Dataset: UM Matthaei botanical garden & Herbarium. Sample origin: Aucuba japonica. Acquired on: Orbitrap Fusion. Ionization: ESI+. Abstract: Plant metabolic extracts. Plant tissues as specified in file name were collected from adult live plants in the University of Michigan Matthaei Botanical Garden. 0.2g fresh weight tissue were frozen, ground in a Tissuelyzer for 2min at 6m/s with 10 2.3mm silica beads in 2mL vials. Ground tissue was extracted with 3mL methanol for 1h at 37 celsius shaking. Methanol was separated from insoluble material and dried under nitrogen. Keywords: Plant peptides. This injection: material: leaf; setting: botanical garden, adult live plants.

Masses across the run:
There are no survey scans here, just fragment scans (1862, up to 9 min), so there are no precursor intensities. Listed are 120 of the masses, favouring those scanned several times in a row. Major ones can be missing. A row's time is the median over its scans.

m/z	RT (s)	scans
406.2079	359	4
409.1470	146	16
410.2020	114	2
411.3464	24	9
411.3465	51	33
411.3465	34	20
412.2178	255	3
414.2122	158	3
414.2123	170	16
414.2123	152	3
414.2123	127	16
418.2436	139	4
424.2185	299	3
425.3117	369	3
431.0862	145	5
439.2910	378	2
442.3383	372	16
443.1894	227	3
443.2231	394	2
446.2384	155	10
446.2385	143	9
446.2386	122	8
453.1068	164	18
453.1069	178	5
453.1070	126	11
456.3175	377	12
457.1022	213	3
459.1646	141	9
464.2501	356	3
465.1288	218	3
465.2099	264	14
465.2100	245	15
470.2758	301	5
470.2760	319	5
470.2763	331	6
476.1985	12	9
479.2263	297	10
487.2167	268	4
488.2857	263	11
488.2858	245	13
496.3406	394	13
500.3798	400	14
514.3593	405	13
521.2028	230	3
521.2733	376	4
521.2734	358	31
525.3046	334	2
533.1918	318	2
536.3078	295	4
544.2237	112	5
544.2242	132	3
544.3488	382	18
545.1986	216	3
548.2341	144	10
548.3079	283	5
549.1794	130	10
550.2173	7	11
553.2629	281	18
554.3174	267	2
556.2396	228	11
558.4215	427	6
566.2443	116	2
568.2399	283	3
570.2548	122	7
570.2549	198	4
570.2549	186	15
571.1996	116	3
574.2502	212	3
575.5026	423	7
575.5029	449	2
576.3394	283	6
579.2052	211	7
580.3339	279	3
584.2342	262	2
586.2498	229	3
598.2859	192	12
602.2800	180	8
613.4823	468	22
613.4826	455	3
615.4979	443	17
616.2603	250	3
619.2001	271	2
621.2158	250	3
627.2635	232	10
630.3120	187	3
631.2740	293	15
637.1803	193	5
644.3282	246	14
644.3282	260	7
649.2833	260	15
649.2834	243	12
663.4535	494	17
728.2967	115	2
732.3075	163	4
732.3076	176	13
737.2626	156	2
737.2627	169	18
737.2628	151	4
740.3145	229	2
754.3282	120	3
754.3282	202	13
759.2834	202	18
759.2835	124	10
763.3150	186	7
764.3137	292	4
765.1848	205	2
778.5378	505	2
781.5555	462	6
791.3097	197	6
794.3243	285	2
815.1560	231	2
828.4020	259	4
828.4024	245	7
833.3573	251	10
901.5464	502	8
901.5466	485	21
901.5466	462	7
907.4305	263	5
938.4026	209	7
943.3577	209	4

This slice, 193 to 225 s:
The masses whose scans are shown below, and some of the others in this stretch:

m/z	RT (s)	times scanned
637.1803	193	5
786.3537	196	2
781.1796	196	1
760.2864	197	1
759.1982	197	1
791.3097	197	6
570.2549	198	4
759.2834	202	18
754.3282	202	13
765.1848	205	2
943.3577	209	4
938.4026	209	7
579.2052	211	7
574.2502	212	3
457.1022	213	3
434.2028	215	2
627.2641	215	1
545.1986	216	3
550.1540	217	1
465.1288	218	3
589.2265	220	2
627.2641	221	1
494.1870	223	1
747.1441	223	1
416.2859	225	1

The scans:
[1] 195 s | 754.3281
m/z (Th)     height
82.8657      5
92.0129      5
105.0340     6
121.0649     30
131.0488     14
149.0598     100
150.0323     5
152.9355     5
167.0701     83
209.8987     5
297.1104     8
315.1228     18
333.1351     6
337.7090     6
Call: Ion C36H52NO16+, likely [M+NH4]+ of C36H48O16; structure open.
Annotated peaks: m/z 315.1228 C18H19O5+; m/z 167.0701 C9H11O3+; m/z 149.0598 C9H9O2+; m/z 131.0488 C9H7O+; m/z 121.0649 C8H9O+; m/z 105.0340 C7H5O+

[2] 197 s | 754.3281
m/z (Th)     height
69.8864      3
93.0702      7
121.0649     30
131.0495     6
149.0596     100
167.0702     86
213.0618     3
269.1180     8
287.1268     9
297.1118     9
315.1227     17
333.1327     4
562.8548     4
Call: Ion C36H52NO16+, likely [M+NH4]+ of C36H48O16; structure open.
Annotated peaks: m/z 315.1227 C18H19O5+; m/z 297.1118 C18H17O4+; m/z 287.1268 C17H19O4+; m/z 269.1180 C17H17O3+; m/z 167.0702 C9H11O3+; m/z 149.0596 C9H9O2+; m/z 131.0495 C9H7O+; m/z 121.0649 C8H9O+; m/z 93.0702 C7H9+

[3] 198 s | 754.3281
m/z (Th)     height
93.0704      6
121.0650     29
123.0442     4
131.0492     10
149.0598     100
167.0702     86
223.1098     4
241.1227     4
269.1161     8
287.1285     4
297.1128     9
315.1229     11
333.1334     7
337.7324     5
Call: Ion C36H52NO16+, likely [M+NH4]+ of C36H48O16; structure open.
Annotated peaks: m/z 333.1334 C18H21O6+; m/z 315.1229 C18H19O5+; m/z 297.1128 C18H17O4+; m/z 287.1285 C17H19O4+; m/z 241.1227 C16H17O2+; m/z 167.0702 C9H11O3+; m/z 149.0598 C9H9O2+; m/z 131.0492 C9H7O+; m/z 121.0650 C8H9O+; m/z 93.0704 C7H9+

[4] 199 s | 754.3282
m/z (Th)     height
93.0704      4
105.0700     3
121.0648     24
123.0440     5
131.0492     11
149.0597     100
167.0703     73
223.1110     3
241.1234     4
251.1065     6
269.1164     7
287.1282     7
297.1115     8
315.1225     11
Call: Ion C36H52NO16+, likely [M+NH4]+ of C36H48O16; structure open.
Annotated peaks: m/z 315.1225 C18H19O5+; m/z 297.1115 C18H17O4+; m/z 287.1282 C17H19O4+; m/z 269.1164 C17H17O3+; m/z 251.1065 C17H15O2+; m/z 241.1234 C16H17O2+; m/z 167.0703 C9H11O3+; m/z 149.0597 C9H9O2+; m/z 131.0492 C9H7O+; m/z 123.0440 C7H7O2+; m/z 121.0648 C8H9O+

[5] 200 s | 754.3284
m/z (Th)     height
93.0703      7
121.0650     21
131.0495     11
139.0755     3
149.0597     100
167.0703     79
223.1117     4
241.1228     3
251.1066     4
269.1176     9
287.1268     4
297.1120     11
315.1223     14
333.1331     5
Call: Ion C36H52NO16+, likely [M+NH4]+ of C36H48O16; structure open.
Annotated peaks: m/z 333.1331 C18H21O6+; m/z 315.1223 C18H19O5+; m/z 297.1120 C18H17O4+; m/z 287.1268 C17H19O4+; m/z 269.1176 C17H17O3+; m/z 223.1117 C16H15O+; m/z 167.0703 C9H11O3+; m/z 149.0597 C9H9O2+; m/z 131.0495 C9H7O+; m/z 121.0650 C8H9O+; m/z 93.0703 C7H9+

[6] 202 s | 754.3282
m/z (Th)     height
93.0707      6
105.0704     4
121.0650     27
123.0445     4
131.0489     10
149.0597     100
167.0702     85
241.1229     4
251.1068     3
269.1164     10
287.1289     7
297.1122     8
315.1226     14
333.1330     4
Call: Ion C36H52NO16+, likely [M+NH4]+ of C36H48O16; structure open.
Annotated peaks: m/z 333.1330 C18H21O6+; m/z 315.1226 C18H19O5+; m/z 297.1122 C18H17O4+; m/z 287.1289 C17H19O4+; m/z 269.1164 C17H17O3+; m/z 167.0702 C9H11O3+; m/z 149.0597 C9H9O2+; m/z 131.0489 C9H7O+; m/z 121.0650 C8H9O+; m/z 93.0707 C7H9+

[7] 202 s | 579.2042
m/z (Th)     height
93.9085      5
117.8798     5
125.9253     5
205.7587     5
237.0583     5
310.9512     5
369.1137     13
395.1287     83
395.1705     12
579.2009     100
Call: Ranked ion formulas (unconfirmed): C23H35N2O15+, score 0.15.

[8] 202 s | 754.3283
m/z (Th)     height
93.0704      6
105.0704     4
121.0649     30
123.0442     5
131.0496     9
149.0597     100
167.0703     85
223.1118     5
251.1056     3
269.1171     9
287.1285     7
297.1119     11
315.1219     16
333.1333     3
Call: Ion C36H52NO16+, likely [M+NH4]+ of C36H48O16; structure open.
Annotated peaks: m/z 315.1219 C18H19O5+; m/z 297.1119 C18H17O4+; m/z 287.1285 C17H19O4+; m/z 269.1171 C17H17O3+; m/z 223.1118 C16H15O+; m/z 167.0703 C9H11O3+; m/z 149.0597 C9H9O2+; m/z 131.0496 C9H7O+; m/z 123.0442 C7H7O2+; m/z 121.0649 C8H9O+; m/z 105.0704 C8H9+; m/z 93.0704 C7H9+

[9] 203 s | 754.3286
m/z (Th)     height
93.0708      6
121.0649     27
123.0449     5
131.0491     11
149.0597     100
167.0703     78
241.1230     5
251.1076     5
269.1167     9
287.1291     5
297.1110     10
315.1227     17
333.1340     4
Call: Ion C36H52NO16+, likely [M+NH4]+ of C36H48O16; structure open.
Annotated peaks: m/z 333.1340 C18H21O6+; m/z 315.1227 C18H19O5+; m/z 297.1110 C18H17O4+; m/z 287.1291 C17H19O4+; m/z 269.1167 C17H17O3+; m/z 251.1076 C17H15O2+; m/z 241.1230 C16H17O2+; m/z 167.0703 C9H11O3+; m/z 149.0597 C9H9O2+; m/z 131.0491 C9H7O+; m/z 123.0449 C7H7O2+; m/z 121.0649 C8H9O+; m/z 93.0708 C7H9+

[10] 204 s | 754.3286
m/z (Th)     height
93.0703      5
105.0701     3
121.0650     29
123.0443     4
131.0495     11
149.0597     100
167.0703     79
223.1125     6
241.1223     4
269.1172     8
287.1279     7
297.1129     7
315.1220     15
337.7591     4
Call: Ion C36H52NO16+, likely [M+NH4]+ of C36H48O16; structure open.
Annotated peaks: m/z 315.1220 C18H19O5+; m/z 297.1129 C18H17O4+; m/z 287.1279 C17H19O4+; m/z 269.1172 C17H17O3+; m/z 241.1223 C16H17O2+; m/z 223.1125 C16H15O+; m/z 167.0703 C9H11O3+; m/z 149.0597 C9H9O2+; m/z 131.0495 C9H7O+; m/z 121.0650 C8H9O+; m/z 93.0703 C7H9+

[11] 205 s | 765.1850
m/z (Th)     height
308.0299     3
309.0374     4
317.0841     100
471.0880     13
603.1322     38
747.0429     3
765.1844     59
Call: Ion C32H38NaO20+, likely [M+Na]+ of C32H38O20; structure open. Class: Flavonoids.
Annotated peaks: m/z 765.1844 precursor; m/z 603.1322 C26H28NaO15+; m/z 471.0880 C21H20NaO11+; m/z 317.0841 C11H18NaO9+
Structure candidates for C32H38O20 [M+Na]+, most likely first: O=c1c(OC2OC(CO)C(O)C(O)C2OC2OCC(O)C(O)C2O)c(-c2ccc(O)cc2)oc2cc(OC3OC(CO)C(O)C(O)C3O)cc(O)c12: 0.15; none of these: 0.85

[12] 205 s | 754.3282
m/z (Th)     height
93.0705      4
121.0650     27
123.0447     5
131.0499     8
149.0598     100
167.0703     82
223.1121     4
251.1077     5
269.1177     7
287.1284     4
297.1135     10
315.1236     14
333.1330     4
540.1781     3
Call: Ion C36H52NO16+, likely [M+NH4]+ of C36H48O16; structure open.
Annotated peaks: m/z 333.1330 C18H21O6+; m/z 315.1236 C18H19O5+; m/z 297.1135 C18H17O4+; m/z 269.1177 C17H17O3+; m/z 251.1077 C17H15O2+; m/z 223.1121 C16H15O+; m/z 167.0703 C9H11O3+; m/z 149.0598 C9H9O2+; m/z 131.0499 C9H7O+; m/z 123.0447 C7H7O2+; m/z 121.0650 C8H9O+; m/z 93.0705 C7H9+

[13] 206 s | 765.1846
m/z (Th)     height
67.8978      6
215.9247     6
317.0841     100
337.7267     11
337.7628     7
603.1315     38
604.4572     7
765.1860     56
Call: Ion C32H38NaO20+, likely [M+Na]+ of C32H38O20; structure open.
Annotated peaks: m/z 765.1860 precursor; m/z 603.1315 C26H28NaO15+; m/z 317.0841 C11H18NaO9+
Structure candidates for C32H38O20 [M+Na]+, most likely first: O=c1c(OC2OC(CO)C(O)C(O)C2OC2OCC(O)C(O)C2O)c(-c2ccc(OC3OC(CO)C(O)C(O)C3O)cc2)oc2cc(O)cc(O)c12: 0.17; O=c1c(OC2OC(CO)C(O)C(O)C2OC2OCC(O)(CO)C2O)c(-c2ccc(OC3OC(CO)C(O)C(O)C3O)cc2)oc2cc(O)cc(O)c12: 0.12; O=c1c(OC2OC(CO)C(O)C(O)C2OC2OCC(O)C(O)C2O)c(-c2ccc(O)cc2)oc2cc(OC3OC(CO)C(O)C(O)C3O)cc(O)c12: 0.09; O=c1c(OC2OC(COC3OC(CO)C(O)C3O)C(O)C(O)C2O)c(-c2ccc(OC3OC(CO)C(O)C(O)C3O)cc2)oc2cc(O)cc(O)c12 (in silico): 0.03; none of these: 0.59

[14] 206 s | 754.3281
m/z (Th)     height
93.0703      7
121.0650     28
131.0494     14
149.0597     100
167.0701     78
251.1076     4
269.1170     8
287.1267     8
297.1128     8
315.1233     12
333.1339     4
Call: Ion C36H52NO16+, likely [M+NH4]+ of C36H48O16; structure open.
Annotated peaks: m/z 315.1233 C18H19O5+; m/z 297.1128 C18H17O4+; m/z 287.1267 C17H19O4+; m/z 269.1170 C17H17O3+; m/z 167.0701 C9H11O3+; m/z 149.0597 C9H9O2+; m/z 131.0494 C9H7O+; m/z 121.0650 C8H9O+; m/z 93.0703 C7H9+

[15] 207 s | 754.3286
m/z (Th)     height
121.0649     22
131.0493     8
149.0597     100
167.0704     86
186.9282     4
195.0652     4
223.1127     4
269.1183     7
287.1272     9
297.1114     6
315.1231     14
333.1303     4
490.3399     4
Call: Ion C36H52NO16+, likely [M+NH4]+ of C36H48O16; structure open.
Annotated peaks: m/z 315.1231 C18H19O5+; m/z 297.1114 C18H17O4+; m/z 287.1272 C17H19O4+; m/z 269.1183 C17H17O3+; m/z 195.0652 C10H11O4+; m/z 167.0704 C9H11O3+; m/z 149.0597 C9H9O2+; m/z 131.0493 C9H7O+; m/z 121.0649 C8H9O+

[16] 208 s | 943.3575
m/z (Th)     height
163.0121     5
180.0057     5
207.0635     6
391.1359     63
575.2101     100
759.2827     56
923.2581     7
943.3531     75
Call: Best ion formula, uncertain: C42H59N2O22+. Another ion of the same compound would help confirm this.
Annotated peaks: m/z 943.3531 precursor; m/z 759.2827 C33H47N2O18+; m/z 575.2101 C24H35N2O14+; m/z 391.1359 C15H23N2O10+

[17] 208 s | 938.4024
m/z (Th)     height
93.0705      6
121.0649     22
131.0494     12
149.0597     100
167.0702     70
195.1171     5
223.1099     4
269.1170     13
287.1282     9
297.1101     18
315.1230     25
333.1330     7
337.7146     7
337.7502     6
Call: Small ions: 121.0649 C8H9O+, 93.0705 C7H9+.

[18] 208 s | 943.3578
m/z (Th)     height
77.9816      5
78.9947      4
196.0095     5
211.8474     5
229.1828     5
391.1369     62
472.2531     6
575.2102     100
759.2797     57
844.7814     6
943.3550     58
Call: Best ion formula, uncertain: C42H59N2O22+. Another ion of the same compound would help confirm this.
Annotated peaks: m/z 943.3550 precursor; m/z 472.2531 C23H38NO9+; m/z 391.1369 C30H17N+•; m/z 196.0095 C4H6NO8+

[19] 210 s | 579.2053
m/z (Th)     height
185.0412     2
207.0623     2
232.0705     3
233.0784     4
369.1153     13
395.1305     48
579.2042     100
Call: Ion C26H36NaO13+, likely [M+Na]+ of C26H36O13; structure open.
Annotated peaks: m/z 579.2042 precursor; m/z 395.1305 C17H24NaO9+; m/z 369.1153 C15H22NaO9+; m/z 233.0784 C11H14NaO4+

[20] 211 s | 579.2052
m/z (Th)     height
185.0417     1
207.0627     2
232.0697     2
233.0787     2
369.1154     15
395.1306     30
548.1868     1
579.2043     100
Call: Ion C26H36NaO13+, likely [M+Na]+ of C26H36O13; structure open.
Annotated peaks: m/z 579.2043 precursor; m/z 395.1306 C17H24NaO9+; m/z 369.1154 C15H22NaO9+; m/z 233.0787 C11H14NaO4+; m/z 207.0627 C9H12NaO4+

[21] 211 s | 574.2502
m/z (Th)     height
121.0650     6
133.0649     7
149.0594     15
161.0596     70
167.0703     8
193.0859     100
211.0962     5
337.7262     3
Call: Appears at about the same time as scan 19, and the two masses fit one molecule, C26H36O13, as [M+Na]+ there and [M+NH4]+ here. The ion is then C26H40NO13+.
Annotated peaks: m/z 211.0962 C11H15O4+; m/z 193.0859 C11H13O3+; m/z 167.0703 C9H11O3+; m/z 161.0596 C10H9O2+; m/z 149.0594 C9H9O2+; m/z 133.0649 C9H9O+; m/z 121.0650 C8H9O+

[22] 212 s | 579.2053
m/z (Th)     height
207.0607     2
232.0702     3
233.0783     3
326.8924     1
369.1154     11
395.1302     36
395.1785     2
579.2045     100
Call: Ion C26H36NaO13+, likely [M+Na]+ of C26H36O13; structure open.
Annotated peaks: m/z 579.2045 precursor; m/z 395.1302 C17H24NaO9+; m/z 369.1154 C15H22NaO9+; m/z 233.0783 C11H14NaO4+

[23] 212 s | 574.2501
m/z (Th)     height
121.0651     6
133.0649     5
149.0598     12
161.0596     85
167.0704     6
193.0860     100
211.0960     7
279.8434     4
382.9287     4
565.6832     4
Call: Appears at about the same time as scan 19, and together they fit one molecule, C26H36O13, as [M+Na]+ there and [M+NH4]+ here. That would make the ion C26H40NO13+.
Annotated peaks: m/z 211.0960 C11H15O4+; m/z 193.0860 C11H13O3+; m/z 167.0704 C9H11O3+; m/z 161.0596 C10H9O2+; m/z 149.0598 C9H9O2+; m/z 133.0649 C9H9O+; m/z 121.0651 C8H9O+

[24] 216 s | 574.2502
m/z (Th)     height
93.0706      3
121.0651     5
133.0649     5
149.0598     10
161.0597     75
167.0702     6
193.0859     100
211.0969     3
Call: Comes out with scan 19, and together they fit one molecule, C26H36O13, as [M+Na]+ there and [M+NH4]+ here. So this ion is probably C26H40NO13+.
Annotated peaks: m/z 193.0859 C11H13O3+; m/z 167.0702 C9H11O3+; m/z 161.0597 C10H9O2+; m/z 149.0598 C9H9O2+; m/z 133.0649 C9H9O+; m/z 121.0651 C8H9O+

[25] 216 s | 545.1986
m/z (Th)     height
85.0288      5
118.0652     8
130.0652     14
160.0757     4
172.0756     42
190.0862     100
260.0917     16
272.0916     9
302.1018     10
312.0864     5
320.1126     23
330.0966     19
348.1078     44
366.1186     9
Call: Small ions: 130.0652 C9H8N+, 118.0652 C8H8N+, 85.0288 C4H5O2+.

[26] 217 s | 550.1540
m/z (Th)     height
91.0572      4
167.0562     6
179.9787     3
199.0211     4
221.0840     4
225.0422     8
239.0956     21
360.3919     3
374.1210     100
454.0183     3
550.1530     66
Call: Best ion formula, uncertain: C23H29NNaO13+. Another ion of the same compound would help confirm this.
Annotated peaks: m/z 550.1530 precursor; m/z 374.1210 C17H21NNaO7+

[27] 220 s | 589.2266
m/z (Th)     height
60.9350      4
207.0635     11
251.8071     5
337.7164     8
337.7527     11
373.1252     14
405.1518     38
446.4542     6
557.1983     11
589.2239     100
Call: The ion is C28H38NaO12+.
Annotated peaks: m/z 589.2239 precursor; m/z 557.1983 C27H34NaO11+ loss of CH4O; m/z 405.1518 C19H26NaO8+; m/z 373.1252 C18H22NaO7+; m/z 207.0635 C9H12NaO4+

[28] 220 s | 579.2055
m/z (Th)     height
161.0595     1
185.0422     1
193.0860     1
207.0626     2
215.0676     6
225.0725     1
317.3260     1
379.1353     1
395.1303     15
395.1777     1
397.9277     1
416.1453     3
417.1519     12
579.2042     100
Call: Ion C26H36NaO13+, likely [M+Na]+ of C26H36O13; structure open.
Annotated peaks: m/z 579.2042 precursor; m/z 417.1519 C20H26NaO8+; m/z 416.1453 C20H25NaO8+•; m/z 395.1303 C17H24NaO9+; m/z 379.1353 C17H24NaO8+; m/z 225.0725 C9H14NaO5+; m/z 215.0676 C11H12NaO3+; m/z 207.0626 C9H12NaO4+; m/z 193.0860 C11H13O3+; m/z 185.0422 C6H10NaO5+; m/z 161.0595 C10H9O2+

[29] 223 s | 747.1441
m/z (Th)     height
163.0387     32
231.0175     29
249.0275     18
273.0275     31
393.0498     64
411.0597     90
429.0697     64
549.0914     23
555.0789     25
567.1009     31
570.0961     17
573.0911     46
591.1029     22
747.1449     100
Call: Ranked ion formulas (unconfirmed): C22H39N2O22S2+, score 0.36.

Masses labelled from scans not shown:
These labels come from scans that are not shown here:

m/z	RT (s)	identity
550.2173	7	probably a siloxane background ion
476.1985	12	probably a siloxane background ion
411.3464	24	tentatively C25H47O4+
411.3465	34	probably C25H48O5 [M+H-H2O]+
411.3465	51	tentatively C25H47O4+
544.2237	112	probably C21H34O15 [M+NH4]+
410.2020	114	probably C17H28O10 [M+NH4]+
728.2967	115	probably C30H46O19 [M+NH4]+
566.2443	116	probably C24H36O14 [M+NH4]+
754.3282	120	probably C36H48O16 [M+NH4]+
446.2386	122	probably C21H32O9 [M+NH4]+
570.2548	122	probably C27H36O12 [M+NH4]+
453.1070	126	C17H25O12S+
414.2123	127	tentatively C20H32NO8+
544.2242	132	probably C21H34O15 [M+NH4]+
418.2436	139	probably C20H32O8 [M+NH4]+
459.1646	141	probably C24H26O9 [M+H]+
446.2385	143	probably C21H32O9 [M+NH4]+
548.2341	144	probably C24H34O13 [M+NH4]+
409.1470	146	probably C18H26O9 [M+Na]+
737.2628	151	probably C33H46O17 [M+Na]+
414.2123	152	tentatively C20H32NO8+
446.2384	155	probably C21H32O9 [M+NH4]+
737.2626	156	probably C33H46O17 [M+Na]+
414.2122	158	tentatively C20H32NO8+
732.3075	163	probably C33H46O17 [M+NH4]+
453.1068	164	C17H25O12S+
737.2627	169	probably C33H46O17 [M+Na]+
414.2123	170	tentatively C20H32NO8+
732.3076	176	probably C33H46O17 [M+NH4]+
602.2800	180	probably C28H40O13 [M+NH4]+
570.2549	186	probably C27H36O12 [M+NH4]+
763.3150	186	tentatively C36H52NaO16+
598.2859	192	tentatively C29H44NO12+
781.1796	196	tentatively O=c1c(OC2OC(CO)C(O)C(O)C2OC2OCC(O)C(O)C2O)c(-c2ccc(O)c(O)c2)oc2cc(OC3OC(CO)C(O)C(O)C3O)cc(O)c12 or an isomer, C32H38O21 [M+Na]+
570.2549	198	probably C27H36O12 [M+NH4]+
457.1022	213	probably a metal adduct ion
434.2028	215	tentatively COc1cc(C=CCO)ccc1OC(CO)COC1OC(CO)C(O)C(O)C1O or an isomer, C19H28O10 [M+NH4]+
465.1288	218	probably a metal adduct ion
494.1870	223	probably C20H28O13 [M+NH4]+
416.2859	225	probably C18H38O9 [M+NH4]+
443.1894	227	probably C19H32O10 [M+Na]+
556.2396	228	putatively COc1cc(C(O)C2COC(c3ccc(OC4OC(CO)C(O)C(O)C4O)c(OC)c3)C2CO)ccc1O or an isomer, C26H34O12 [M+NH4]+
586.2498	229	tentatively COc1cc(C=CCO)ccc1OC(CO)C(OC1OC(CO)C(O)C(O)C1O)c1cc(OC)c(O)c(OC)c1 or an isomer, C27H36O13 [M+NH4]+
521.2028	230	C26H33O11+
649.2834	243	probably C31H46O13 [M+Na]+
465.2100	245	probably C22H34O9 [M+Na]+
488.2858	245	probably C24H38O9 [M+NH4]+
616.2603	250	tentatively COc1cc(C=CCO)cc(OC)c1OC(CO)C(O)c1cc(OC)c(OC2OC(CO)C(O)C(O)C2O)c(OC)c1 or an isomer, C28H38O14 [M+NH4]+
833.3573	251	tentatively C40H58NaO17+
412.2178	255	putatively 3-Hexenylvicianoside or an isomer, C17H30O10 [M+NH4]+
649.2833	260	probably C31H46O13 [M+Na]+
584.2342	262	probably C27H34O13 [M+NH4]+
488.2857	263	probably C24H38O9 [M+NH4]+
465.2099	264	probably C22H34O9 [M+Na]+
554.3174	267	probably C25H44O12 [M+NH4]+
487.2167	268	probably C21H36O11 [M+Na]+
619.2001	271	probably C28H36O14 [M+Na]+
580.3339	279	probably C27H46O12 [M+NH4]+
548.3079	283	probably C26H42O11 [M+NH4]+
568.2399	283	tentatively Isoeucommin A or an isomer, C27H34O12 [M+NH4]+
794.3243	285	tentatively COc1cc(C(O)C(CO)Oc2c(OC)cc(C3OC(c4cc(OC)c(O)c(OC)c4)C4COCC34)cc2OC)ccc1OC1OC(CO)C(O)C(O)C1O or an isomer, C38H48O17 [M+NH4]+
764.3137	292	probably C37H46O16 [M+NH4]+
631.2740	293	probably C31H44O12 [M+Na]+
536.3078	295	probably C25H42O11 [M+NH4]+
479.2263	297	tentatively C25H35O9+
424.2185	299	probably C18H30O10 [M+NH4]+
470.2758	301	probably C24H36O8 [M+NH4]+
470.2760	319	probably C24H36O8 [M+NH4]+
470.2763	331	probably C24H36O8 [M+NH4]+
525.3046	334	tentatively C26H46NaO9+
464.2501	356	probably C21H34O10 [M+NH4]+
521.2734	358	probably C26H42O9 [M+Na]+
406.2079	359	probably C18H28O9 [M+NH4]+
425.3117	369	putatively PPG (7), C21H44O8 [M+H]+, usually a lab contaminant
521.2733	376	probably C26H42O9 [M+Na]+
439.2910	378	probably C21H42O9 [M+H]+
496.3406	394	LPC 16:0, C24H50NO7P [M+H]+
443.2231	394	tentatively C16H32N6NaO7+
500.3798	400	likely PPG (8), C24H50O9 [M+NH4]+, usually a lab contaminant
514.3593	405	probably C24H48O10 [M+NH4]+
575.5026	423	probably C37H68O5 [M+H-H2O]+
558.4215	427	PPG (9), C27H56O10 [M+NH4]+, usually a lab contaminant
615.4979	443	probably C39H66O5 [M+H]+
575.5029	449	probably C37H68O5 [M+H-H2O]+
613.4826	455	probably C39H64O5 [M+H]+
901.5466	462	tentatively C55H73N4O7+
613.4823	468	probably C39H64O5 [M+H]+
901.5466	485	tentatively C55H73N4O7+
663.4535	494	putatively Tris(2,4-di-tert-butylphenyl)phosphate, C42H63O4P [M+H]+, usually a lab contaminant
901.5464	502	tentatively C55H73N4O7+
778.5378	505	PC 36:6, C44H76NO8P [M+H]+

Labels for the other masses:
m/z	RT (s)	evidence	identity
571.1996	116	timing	probably [M+Na]+ of the molecule that gives 566.2443 (C24H36O14)
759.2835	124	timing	probably [M+Na]+ of the molecule that gives 754.3282 (C36H48O16)
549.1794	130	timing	probably [M+Na]+ of the molecule that gives 544.2242 (C21H34O15)
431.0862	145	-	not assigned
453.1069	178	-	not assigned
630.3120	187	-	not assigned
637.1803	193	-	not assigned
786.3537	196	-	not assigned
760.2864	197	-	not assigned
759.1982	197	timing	probably [M+H]+ of the molecule that gives 781.1796 (C32H38O21)
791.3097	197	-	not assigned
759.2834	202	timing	probably [M+Na]+ of the molecule that gives 754.3282 (C36H48O16)
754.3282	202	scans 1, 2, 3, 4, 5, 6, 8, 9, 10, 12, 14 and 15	probably C36H48O16 [M+NH4]+
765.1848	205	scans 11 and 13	probably C32H38O20 [M+Na]+
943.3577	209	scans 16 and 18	tentatively C42H59N2O22+
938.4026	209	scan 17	not assigned
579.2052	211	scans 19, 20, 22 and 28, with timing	probably [M+Na]+ of the molecule that gives 574.2502 (C26H36O13)
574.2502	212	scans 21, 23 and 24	probably C26H36O13 [M+NH4]+
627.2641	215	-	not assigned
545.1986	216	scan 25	not assigned
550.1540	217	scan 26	tentatively C23H29NNaO13+
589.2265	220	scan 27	C28H38NaO12+
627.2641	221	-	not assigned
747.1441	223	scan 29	not assigned
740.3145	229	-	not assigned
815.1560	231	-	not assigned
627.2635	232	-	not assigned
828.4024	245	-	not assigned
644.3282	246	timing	probably [M+NH4]+ of the molecule that gives 649.2834 (C31H46O13)
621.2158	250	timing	probably [M+Na]+ of the molecule that gives 616.2603 (C28H38O14)
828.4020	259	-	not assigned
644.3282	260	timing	probably [M+NH4]+ of the molecule that gives 649.2833 (C31H46O13)
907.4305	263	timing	probably [2M+Na]+ of the molecule that gives 465.2099 (C22H34O9)
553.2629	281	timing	probably [M+Na]+ of the molecule that gives 548.3079 (C26H42O11)
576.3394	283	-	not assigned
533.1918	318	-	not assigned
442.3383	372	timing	probably [M+NH4]+ of the molecule that gives 425.3117 (putatively PPG (7)), usually a lab contaminant
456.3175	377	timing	probably [M+NH4]+ of the molecule that gives 439.2910 (C21H42O9)
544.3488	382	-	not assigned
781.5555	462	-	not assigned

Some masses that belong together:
- At 116 s, 2 masses probably come from one molecule, C24H36O14: 566.2443 [M+NH4]+ and 571.1996 [M+Na]+.
- At 120 s, 2 masses probably come from one molecule, C36H48O16: 754.3282 [M+NH4]+ and 759.2835 [M+Na]+.
- At 132 s, 2 masses probably come from one molecule, C21H34O15: 544.2242 [M+NH4]+ and 549.1794 [M+Na]+.
- At 196 s, 2 masses probably come from one molecule, tentatively O=c1c(OC2OC(CO)C(O)C(O)C2OC2OCC(O)C(O)C2O)c(-c2ccc(O)c(O)c2)oc2cc(OC3OC(CO)C(O)C(O)C3O)cc(O)c12 or an isomer (C32H38O21): 781.1796 [M+Na]+ and 759.1982 [M+H]+.
- At 202 s, 2 masses probably come from one molecule, C36H48O16: 754.3282 [M+NH4]+ and 759.2834 [M+Na]+.
- At 212 s, 2 masses probably come from one molecule, C26H36O13: 574.2502 [M+NH4]+ and 579.2052 [M+Na]+.
- At 243 s, 2 masses probably come from one molecule, C31H46O13: 649.2834 [M+Na]+ and 644.3282 [M+NH4]+.
- At 250 s, 2 masses probably come from one molecule, tentatively COc1cc(C=CCO)cc(OC)c1OC(CO)C(O)c1cc(OC)c(OC2OC(CO)C(O)C(O)C2O)c(OC)c1 or an isomer (C28H38O14): 616.2603 [M+NH4]+ and 621.2158 [M+Na]+.
- At 260 s, 2 masses probably come from one molecule, C31H46O13: 649.2833 [M+Na]+ and 644.3282 [M+NH4]+.
- At 264 s, 2 masses probably come from one molecule, C22H34O9: 465.2099 [M+Na]+ and 907.4305 [2M+Na]+.
- At 283 s, 2 masses probably come from one molecule, C26H42O11: 548.3079 [M+NH4]+ and 553.2629 [M+Na]+.
- At 369 s, 2 masses probably come from one molecule, putatively PPG (7) (C21H44O8), usually a lab contaminant: 425.3117 [M+H]+ and 442.3383 [M+NH4]+.
- At 378 s, 2 masses probably come from one molecule, C21H42O9: 439.2910 [M+H]+ and 456.3175 [M+NH4]+.